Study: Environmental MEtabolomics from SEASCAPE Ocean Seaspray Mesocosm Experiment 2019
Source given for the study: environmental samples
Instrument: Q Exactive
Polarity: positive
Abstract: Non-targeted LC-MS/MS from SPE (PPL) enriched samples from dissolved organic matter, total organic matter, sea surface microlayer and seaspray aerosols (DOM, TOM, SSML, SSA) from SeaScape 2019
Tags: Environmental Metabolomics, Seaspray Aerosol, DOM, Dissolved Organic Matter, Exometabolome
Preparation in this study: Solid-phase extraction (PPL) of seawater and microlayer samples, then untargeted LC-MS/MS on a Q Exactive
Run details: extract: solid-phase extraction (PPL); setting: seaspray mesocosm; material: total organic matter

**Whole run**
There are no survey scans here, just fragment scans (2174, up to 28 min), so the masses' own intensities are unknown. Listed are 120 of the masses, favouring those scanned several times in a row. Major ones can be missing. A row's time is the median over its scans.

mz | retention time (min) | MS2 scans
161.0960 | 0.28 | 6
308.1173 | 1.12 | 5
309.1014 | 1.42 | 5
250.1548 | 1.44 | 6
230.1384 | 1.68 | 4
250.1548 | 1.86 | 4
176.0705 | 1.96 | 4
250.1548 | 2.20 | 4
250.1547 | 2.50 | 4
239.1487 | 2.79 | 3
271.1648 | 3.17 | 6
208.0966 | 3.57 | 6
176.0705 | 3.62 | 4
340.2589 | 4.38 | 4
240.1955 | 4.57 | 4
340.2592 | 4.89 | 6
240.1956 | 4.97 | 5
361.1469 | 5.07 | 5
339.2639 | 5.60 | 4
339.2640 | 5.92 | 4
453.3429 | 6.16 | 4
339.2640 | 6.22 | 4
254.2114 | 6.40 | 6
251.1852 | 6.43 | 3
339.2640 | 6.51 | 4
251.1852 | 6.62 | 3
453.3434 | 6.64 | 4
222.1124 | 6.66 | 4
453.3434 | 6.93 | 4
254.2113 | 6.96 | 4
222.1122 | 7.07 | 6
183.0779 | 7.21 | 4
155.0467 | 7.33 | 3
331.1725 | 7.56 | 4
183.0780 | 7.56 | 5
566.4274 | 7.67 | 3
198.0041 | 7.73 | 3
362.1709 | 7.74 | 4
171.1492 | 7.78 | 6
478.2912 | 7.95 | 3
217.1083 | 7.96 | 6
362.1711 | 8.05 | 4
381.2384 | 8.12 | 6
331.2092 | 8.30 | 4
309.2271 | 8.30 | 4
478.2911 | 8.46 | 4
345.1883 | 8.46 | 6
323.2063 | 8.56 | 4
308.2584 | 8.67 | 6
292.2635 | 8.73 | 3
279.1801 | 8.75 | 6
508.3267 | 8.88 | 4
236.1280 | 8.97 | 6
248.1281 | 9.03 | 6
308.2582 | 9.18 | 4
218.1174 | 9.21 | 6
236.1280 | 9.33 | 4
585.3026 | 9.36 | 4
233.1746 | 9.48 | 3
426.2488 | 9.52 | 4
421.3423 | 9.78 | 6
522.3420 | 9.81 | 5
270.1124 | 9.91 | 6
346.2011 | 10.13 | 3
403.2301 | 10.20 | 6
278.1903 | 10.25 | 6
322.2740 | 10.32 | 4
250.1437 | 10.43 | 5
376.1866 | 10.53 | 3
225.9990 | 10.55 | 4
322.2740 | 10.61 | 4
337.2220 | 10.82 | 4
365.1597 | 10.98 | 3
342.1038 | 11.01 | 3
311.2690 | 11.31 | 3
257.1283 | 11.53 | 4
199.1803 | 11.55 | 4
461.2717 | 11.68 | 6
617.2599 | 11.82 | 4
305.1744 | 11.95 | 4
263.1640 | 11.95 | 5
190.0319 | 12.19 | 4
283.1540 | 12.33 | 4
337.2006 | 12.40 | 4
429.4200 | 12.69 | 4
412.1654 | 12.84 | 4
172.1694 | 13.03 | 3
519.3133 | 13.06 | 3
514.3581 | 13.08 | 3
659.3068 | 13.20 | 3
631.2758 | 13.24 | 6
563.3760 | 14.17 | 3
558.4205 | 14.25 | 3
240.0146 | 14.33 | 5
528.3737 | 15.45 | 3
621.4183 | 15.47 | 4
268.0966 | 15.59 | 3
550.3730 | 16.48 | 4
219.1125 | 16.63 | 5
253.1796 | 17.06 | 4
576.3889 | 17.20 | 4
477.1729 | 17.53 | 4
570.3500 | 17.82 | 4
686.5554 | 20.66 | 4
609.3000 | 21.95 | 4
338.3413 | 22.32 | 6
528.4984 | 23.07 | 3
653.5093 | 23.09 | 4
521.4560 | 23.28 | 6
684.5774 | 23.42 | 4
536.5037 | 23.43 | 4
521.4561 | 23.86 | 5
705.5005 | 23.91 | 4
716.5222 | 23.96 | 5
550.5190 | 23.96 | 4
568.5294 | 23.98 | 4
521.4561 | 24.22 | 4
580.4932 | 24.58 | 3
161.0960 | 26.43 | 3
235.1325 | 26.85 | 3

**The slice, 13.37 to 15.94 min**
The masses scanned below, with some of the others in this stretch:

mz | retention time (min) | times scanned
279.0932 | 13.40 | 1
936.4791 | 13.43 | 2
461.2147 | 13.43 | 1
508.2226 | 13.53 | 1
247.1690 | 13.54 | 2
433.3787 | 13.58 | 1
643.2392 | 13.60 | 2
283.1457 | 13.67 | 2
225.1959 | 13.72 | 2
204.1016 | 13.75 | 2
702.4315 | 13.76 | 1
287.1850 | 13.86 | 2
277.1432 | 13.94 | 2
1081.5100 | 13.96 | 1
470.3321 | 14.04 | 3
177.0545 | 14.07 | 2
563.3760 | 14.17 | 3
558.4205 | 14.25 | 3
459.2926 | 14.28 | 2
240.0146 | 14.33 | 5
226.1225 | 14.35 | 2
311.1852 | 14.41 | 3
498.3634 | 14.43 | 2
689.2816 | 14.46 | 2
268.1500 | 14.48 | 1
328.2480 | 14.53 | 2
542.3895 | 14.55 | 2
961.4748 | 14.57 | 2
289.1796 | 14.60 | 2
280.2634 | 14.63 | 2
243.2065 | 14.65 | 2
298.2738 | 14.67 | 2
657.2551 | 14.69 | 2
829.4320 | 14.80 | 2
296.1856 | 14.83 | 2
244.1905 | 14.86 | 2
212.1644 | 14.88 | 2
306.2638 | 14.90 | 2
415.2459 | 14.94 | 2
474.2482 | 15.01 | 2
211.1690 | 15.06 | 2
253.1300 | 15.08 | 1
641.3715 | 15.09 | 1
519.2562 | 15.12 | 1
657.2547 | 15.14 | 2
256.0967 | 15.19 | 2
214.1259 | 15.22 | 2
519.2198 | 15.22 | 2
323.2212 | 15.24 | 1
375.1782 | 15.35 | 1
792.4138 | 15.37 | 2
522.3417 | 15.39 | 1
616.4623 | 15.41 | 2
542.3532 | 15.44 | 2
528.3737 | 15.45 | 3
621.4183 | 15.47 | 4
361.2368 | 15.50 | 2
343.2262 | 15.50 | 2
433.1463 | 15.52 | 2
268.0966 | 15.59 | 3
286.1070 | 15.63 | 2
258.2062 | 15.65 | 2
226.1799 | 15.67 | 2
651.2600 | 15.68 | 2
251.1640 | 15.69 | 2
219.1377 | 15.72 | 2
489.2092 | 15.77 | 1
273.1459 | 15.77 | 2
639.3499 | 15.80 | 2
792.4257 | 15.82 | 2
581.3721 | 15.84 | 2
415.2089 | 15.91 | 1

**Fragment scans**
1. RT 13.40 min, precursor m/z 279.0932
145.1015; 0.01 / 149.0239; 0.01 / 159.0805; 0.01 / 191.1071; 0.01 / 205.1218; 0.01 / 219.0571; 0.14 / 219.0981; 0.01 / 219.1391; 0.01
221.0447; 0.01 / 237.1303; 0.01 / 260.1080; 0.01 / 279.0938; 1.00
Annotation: The ion is C18H16OP+.

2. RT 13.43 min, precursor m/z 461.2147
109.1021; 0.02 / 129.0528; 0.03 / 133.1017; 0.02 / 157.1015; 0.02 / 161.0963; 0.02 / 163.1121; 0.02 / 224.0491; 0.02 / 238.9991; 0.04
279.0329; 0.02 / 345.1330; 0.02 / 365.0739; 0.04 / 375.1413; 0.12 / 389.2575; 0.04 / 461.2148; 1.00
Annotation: By mass alone: 163.1121 C11H15O+, 157.1015 C12H13+.

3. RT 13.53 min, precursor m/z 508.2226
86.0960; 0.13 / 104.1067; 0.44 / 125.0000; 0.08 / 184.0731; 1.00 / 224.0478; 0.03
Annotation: By mass alone: 104.1067 C5H14NO+, 86.0960 C5H12N+.

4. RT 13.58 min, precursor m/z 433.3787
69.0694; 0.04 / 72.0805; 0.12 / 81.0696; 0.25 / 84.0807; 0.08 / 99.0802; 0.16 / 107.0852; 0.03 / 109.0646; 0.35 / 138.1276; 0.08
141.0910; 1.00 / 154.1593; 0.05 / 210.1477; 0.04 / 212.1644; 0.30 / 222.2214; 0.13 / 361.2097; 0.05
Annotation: Best ion formula, uncertain: C27H49N2O2+. Estimated probability 0.73.
Annotated peaks: 222.2214 C15H28N+; 212.1644 C12H22NO2+; 210.1477 C12H20NO2+; 154.1593 C10H20N+; 141.0910 C8H13O2+; 138.1276 C9H16N+; 109.0646 C7H9O+; 99.0802 C6H11O+; 84.0807 C5H10N+; 81.0696 C6H9+; 72.0805 C4H10N+; 69.0694 C5H9+

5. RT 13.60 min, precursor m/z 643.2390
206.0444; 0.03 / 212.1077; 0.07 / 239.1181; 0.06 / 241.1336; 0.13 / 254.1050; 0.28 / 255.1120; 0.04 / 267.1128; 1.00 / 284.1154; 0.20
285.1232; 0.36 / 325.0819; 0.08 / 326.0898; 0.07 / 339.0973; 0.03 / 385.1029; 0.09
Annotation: C34H35N4O9+; most likely C34H34N4O9 as [M+H]+. No structure assigned. Estimated probability 0.90.
Annotated peaks: 385.1029 C19H17N2O7+; 325.0819 C17H13N2O5+; 285.1232 C16H17N2O3+; 284.1154 C16H16N2O3+•; 267.1128 C16H15N2O2+; 254.1050 C15H14N2O2+•; 241.1336 C15H17N2O+; 239.1181 C15H15N2O+; 212.1077 C14H14NO+

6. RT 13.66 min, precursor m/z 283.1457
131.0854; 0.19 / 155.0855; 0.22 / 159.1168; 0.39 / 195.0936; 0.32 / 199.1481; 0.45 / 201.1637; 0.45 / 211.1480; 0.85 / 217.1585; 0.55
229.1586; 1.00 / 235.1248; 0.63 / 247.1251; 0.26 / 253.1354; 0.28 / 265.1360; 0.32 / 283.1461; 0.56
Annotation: Best ion formula, uncertain: C16H24ClO2+. Estimated probability 0.59.
Annotated peaks: 283.1461 precursor; 265.1360 C16H22ClO+ (loss of H2O); 253.1354 C15H22ClO+ (loss of CH2O); 247.1251 C16H20Cl+ (loss of 2 H2O); 235.1248 C15H20Cl+ (loss of CH4O2); 229.1586 C16H21O+; 217.1585 C15H21O+ (loss of CH3ClO); 211.1480 C16H19+; 201.1637 C15H21+ (loss of CH3ClO2); 199.1481 C15H19+; 195.0936 C12H16Cl+ (loss of C4H8O2); 159.1168 C12H15+ (loss of C4H9ClO2); 155.0855 C12H11+; 131.0854 C10H11+ (loss of C6H13ClO2)

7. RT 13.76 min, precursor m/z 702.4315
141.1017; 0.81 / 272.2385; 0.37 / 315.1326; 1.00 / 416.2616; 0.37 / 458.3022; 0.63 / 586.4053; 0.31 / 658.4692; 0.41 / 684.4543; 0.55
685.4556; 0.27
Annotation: C38H60N3O9+; most likely C38H59N3O9 as [M+H]+. No structure assigned. A better scan would help confirm this. Estimated probability 0.73.
Annotated peaks: 586.4053 C30H56N3O8+ (loss of C8H4O); 315.1326 C17H19N2O4+; 141.1017 C7H13N2O+

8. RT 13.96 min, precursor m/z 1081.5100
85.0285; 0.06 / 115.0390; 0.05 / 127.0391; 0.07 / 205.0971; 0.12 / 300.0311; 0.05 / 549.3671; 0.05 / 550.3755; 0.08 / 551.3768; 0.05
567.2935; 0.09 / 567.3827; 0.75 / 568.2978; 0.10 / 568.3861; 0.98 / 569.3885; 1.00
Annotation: By mass alone: 127.0391 C6H7O3+, 115.0390 C5H7O3+, 85.0285 C4H5O2+.

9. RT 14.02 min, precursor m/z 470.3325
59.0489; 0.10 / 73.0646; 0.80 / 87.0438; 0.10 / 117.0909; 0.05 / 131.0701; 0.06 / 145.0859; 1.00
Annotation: C22H48NO9+; most likely C22H44O9 as [M+NH4]+. No structure assigned. Estimated probability 0.90.
Annotated peaks: 145.0859 C7H13O3+; 131.0701 C6H11O3+; 117.0909 C6H13O2+; 87.0438 C4H7O2+; 73.0646 C4H9O+; 59.0489 C3H7O+

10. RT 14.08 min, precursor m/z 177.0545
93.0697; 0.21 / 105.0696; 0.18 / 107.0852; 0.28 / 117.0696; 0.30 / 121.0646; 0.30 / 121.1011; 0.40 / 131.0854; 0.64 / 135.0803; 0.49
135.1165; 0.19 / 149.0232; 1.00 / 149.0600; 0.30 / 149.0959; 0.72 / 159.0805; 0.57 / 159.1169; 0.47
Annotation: [M+H-H2O]+ of C10H10O4; best candidate, uncertain: Monoethyl phthalate, CCOC(=O)c1ccccc1C(=O)O.

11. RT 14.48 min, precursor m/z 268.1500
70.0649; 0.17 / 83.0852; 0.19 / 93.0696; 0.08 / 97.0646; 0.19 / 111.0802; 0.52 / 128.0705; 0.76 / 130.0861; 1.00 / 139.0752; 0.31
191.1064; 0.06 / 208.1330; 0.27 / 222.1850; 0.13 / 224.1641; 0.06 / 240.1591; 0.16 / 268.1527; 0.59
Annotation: Candidate ion formulas, none certain: C9H22N3O6+, score 0.55. Under C9H22N3O6+: fragment formulas: 139.0752 C8H11O2+, 130.0861 C6H12NO2+, 128.0705 C6H10NO2+, 111.0802 C7H11O+, 97.0646 C6H9O+, 93.0696 C7H9+, 83.0852 C6H11+, 70.0649 C4H8N+.

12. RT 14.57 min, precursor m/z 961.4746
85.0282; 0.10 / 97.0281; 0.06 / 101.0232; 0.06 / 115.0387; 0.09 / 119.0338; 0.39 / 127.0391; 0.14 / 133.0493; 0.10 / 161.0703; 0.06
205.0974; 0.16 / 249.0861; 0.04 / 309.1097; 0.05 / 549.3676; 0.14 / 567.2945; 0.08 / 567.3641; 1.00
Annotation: By mass alone: 161.0703 C9H9N2O+, 133.0493 C5H9O4+, 127.0391 C6H7O3+, 119.0338 C4H7O4+, 115.0387 C5H7O3+, 101.0232 C4H5O3+, 97.0281 C5H5O2+, 85.0282 C4H5O2+.

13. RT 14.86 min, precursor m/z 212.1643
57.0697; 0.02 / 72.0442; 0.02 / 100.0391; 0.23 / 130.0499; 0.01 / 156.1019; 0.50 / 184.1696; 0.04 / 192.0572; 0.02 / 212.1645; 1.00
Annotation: The ion is C12H22NO2+. Estimated probability 1.00.
Annotated peaks: 212.1645 precursor; 184.1696 C11H22NO+ (loss of CO); 156.1019 C8H14NO2+ (loss of C4H8); 100.0391 C4H6NO2+ (loss of C8H16)

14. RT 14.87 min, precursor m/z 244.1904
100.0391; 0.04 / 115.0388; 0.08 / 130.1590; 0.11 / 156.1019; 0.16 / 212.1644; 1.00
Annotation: C13H26NO3+; most likely C13H25NO3 as [M+H]+. No structure assigned. Estimated probability 0.99. Class: Fatty Acyls.
Annotated peaks: 212.1644 C12H22NO2+ (loss of CH4O); 156.1019 C8H14NO2+ (loss of C5H12O); 130.1590 C8H20N+ (loss of C5H6O3); 115.0388 C5H7O3+ (loss of C8H19N); 100.0391 C4H6NO2+ (loss of C9H20O)
Chance of each structure for C13H25NO3 [M+H]+: methyl 4-[bis(2-methylpropyl)amino]-4-oxobutanoate, COC(=O)CCC(=O)N(CC(C)C)CC(C)C (0.24); CCCCN(CCCC)C(=O)CCC(=O)OC (in silico) (0.15); none of these (0.61)

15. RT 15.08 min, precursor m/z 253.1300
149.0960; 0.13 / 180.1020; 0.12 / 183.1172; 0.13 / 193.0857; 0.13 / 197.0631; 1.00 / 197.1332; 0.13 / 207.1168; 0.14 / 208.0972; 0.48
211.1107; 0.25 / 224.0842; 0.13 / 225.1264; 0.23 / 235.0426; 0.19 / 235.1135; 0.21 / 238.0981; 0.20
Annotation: By mass alone: 149.0960 C10H13O+.

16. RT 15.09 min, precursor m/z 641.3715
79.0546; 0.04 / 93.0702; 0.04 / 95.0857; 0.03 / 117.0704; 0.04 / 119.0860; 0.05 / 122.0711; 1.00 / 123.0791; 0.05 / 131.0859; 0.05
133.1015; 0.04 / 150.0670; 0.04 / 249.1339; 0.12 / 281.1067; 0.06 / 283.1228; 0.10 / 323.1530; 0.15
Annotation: By mass alone: 131.0859 C10H11+, 122.0711 C6H8N3+.

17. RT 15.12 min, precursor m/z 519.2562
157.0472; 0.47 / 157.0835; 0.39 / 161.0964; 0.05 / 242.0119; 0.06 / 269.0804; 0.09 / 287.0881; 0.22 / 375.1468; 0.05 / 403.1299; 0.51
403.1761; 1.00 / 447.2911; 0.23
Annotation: Best ion formula, uncertain: C26H40NaO9+.

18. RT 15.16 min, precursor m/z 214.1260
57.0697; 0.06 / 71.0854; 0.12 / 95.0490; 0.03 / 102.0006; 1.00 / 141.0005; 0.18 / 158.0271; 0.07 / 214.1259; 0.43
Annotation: Best structure, with high confidence: Octhilinone, CCCCCCCCn1sccc1=O (C11H19NOS, [M+H]+). Estimated probability 0.91. Class: Heteroaromatic compounds.
Annotated peaks: 214.1259 precursor; 102.0006 C3H4NOS+ (loss of C8H16); 71.0854 C5H11+ (loss of C6H9NOS); 57.0697 C4H9+ (loss of C7H11NOS)
Chance of each structure for C11H19NOS [M+H]+: Octhilinone, CCCCCCCCn1sccc1=O (0.91); none of these (0.09)

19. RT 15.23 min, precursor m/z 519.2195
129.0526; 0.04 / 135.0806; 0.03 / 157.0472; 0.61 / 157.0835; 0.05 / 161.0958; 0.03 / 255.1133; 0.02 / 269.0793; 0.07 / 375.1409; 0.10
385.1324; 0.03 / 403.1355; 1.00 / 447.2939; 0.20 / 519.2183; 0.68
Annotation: Best ion formula, uncertain: C25H36NaO10+. Estimated probability 0.61.
Annotated peaks: 519.2183 precursor; 403.1355 C19H24NaO8+ (loss of C6H12O2); 375.1409 C18H24NaO7+ (loss of C7H12O3); 157.0835 C6H14NaO3+; 157.0472 C5H10NaO4+

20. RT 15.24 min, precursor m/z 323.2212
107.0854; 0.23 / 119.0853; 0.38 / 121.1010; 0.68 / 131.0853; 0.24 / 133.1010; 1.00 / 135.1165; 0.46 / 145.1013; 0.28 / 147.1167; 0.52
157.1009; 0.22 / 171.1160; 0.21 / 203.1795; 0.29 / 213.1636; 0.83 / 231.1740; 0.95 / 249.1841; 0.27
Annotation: The ion is C19H31O4+. Estimated probability 1.00.
Annotated peaks: 249.1841 C16H25O2+ (loss of C3H6O2); 231.1740 C16H23O+ (loss of C3H8O3); 213.1636 C16H21+; 203.1795 C15H23+ (loss of C4H8O4); 171.1160 C13H15+; 157.1009 C12H13+; 147.1167 C11H15+ (loss of C8H16O4); 145.1013 C11H13+ (loss of C8H18O4); 135.1165 C10H15+ (loss of C9H16O4); 133.1010 C10H13+ (loss of C9H18O4); 131.0853 C10H11+ (loss of C9H20O4); 121.1010 C9H13+; 119.0853 C9H11+; 107.0854 C8H11+

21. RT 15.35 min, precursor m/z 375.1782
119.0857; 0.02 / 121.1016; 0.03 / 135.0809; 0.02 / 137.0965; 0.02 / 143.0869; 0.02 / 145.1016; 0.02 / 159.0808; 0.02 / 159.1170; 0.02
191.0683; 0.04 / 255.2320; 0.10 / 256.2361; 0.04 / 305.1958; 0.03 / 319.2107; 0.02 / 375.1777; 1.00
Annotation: By mass alone: 159.1170 C12H15+, 137.0965 C9H13O+, 119.0857 C9H11+.

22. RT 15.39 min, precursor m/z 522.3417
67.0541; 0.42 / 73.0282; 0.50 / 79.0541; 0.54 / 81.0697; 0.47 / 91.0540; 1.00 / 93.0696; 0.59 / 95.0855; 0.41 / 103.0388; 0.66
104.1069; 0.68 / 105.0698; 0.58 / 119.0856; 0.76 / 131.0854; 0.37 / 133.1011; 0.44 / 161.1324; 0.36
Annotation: Best ion formula, uncertain: C29H48NO7+. Estimated probability 0.81.
Annotated peaks: 161.1324 C12H17+; 133.1011 C10H13+; 131.0854 C10H11+; 119.0856 C9H11+; 105.0698 C8H9+; 104.1069 C5H14NO+; 103.0388 C4H7O3+; 95.0855 C7H11+; 93.0696 C7H9+; 91.0540 C7H7+; 81.0697 C6H9+; 79.0541 C6H7+; 73.0282 C3H5O2+; 67.0541 C5H7+

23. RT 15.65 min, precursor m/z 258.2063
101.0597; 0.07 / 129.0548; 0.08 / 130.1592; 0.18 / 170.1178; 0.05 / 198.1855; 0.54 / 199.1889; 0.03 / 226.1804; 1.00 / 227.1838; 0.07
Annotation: C14H28NO3+; most likely C14H27NO3 as [M+H]+. No structure assigned. Estimated probability 1.00. Class: Fatty Acyls.
Annotated peaks: 226.1804 C13H24NO2+ (loss of CH4O); 198.1855 C12H24NO+ (loss of C2H4O2); 170.1178 C9H16NO2+ (loss of C5H12O); 130.1592 C8H20N+ (loss of C6H8O3); 129.0548 C6H9O3+ (loss of C8H19N); 101.0597 C5H9O2+ (loss of C9H19NO)
Chance of each structure for C14H27NO3 [M+H]+: CCCCN(CCCC)C(=O)CCCC(=O)OC (in silico) (0.19); none of these (0.81)

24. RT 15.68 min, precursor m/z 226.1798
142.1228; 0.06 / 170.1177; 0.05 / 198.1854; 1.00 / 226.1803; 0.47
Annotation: The ion is C13H24NO2+. Estimated probability 1.00. Class: Fatty Acyls.
Annotated peaks: 226.1803 precursor; 198.1854 C12H24NO+ (loss of CO); 170.1177 C9H16NO2+ (loss of C4H8); 142.1228 C8H16NO+ (loss of C5H8O)

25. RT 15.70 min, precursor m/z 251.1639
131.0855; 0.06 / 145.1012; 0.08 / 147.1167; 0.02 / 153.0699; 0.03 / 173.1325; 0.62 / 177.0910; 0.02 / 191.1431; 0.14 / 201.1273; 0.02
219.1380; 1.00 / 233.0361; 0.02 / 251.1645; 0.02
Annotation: C15H23O3+; most likely C15H22O3 as [M+H]+. No structure assigned. Estimated probability 0.96.
Annotated peaks: 251.1645 precursor; 219.1380 C14H19O2+ (loss of CH4O); 191.1431 C13H19O+ (loss of C2H4O2); 173.1325 C13H17+ (loss of C2H6O3); 145.1012 C11H13+ (loss of C4H10O3); 131.0855 C10H11+ (loss of C5H12O3)
Chance of each structure for C15H22O3 [M+H]+: C=C1C2CCC(C)(C)C1CCC(=O)C2C(=O)OC (0.06); 3-(2-adamantyl)-2-(methoxymethyl)prop-2-enoic acid, COCC(=CC1C2CC3CC(C2)CC1C3)C(=O)O (0.04); none of these (0.90)

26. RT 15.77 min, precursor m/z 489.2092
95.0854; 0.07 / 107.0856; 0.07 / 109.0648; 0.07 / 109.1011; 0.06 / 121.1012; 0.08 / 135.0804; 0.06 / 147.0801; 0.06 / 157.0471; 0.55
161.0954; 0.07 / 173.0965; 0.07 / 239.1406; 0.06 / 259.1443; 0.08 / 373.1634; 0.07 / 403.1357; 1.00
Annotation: By mass alone: 135.0804 C9H11O+, 121.1012 C9H13+, 109.1011 C8H13+, 109.0648 C7H9O+, 107.0856 C8H11+, 95.0854 C7H11+.

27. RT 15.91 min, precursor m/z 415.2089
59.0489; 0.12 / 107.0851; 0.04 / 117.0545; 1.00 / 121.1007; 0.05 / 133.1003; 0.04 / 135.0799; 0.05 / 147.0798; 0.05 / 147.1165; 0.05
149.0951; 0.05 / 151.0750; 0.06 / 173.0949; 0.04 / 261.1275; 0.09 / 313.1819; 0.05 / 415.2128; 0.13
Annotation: By mass alone: 147.1165 C11H15+, 147.0798 C10H11O+, 135.0799 C9H11O+, 121.1007 C9H13+, 117.0545 C5H9O3+, 59.0489 C3H7O+.

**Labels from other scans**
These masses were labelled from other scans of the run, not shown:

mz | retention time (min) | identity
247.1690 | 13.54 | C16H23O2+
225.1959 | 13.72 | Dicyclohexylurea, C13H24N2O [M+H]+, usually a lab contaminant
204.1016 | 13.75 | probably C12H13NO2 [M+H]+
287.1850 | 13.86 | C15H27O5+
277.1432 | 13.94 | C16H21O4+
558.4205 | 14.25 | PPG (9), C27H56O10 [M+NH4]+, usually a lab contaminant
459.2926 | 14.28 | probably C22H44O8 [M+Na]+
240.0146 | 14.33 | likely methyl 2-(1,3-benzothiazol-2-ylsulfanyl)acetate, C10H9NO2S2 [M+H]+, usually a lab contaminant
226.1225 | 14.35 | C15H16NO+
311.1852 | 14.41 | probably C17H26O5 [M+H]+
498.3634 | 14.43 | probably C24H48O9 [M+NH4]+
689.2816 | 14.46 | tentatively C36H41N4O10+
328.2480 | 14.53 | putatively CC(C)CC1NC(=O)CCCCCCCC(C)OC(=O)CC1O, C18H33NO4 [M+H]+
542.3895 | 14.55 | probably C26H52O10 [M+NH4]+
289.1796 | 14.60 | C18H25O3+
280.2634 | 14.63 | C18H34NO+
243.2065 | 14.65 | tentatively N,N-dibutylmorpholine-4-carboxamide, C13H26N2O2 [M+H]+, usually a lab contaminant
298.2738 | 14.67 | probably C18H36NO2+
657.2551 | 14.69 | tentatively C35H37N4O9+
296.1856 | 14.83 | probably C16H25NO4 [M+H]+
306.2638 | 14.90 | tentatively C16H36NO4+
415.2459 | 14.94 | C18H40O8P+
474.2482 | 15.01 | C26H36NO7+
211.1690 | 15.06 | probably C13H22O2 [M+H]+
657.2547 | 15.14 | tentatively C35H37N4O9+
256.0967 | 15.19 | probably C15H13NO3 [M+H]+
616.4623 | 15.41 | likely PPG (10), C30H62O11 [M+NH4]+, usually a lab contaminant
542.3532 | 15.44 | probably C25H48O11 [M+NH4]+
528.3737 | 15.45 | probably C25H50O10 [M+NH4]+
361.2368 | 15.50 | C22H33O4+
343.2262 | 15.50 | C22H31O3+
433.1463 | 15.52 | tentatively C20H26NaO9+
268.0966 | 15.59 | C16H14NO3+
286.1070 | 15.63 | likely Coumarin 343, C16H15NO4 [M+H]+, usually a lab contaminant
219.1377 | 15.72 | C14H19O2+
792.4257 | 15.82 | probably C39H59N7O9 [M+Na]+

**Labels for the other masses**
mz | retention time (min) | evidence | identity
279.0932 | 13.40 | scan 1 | probably C18H16OP+
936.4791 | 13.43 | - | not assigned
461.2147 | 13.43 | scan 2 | not assigned
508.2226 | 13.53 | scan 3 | not assigned
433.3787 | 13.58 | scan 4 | tentatively C27H49N2O2+
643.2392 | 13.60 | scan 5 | probably C34H34N4O9 [M+H]+
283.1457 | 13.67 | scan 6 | tentatively C16H24ClO2+
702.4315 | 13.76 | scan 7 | probably C38H59N3O9 [M+H]+
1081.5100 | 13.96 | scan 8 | not assigned
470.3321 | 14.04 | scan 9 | probably C22H44O9 [M+NH4]+
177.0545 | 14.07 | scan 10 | tentatively Monoethyl phthalate, C10H10O4 [M+H-H2O]+, usually a lab contaminant
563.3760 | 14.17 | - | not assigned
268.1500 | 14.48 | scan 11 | not assigned
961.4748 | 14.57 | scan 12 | not assigned
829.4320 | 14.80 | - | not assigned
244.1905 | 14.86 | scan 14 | probably C13H25NO3 [M+H]+
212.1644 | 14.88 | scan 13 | C12H22NO2+
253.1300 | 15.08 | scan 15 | not assigned
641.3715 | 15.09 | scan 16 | not assigned
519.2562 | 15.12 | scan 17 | tentatively C26H40NaO9+
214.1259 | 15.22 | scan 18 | Octhilinone, C11H19NOS [M+H]+, usually a lab contaminant
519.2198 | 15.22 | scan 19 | tentatively C25H36NaO10+
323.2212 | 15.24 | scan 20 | C19H31O4+
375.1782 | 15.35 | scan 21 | not assigned
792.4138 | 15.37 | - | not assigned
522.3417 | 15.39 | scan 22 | tentatively C29H48NO7+
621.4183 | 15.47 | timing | probably [M+Na]+ of the molecule that gives 616.4623 (likely PPG (10)), usually a lab contaminant
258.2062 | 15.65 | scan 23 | probably C14H27NO3 [M+H]+
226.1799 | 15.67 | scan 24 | C13H24NO2+
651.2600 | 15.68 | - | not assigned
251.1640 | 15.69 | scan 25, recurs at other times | probably C15H22O3 [M+H]+ (perhaps background, or a peak's tail)
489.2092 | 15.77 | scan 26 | not assigned
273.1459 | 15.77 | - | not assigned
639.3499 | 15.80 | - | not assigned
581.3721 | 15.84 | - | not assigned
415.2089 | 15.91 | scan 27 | not assigned

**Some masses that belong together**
- At 15.41 min, 2 masses probably come from one molecule, likely PPG (10) (C30H62O11), usually a lab contaminant: 616.4623 [M+NH4]+ and 621.4183 [M+Na]+.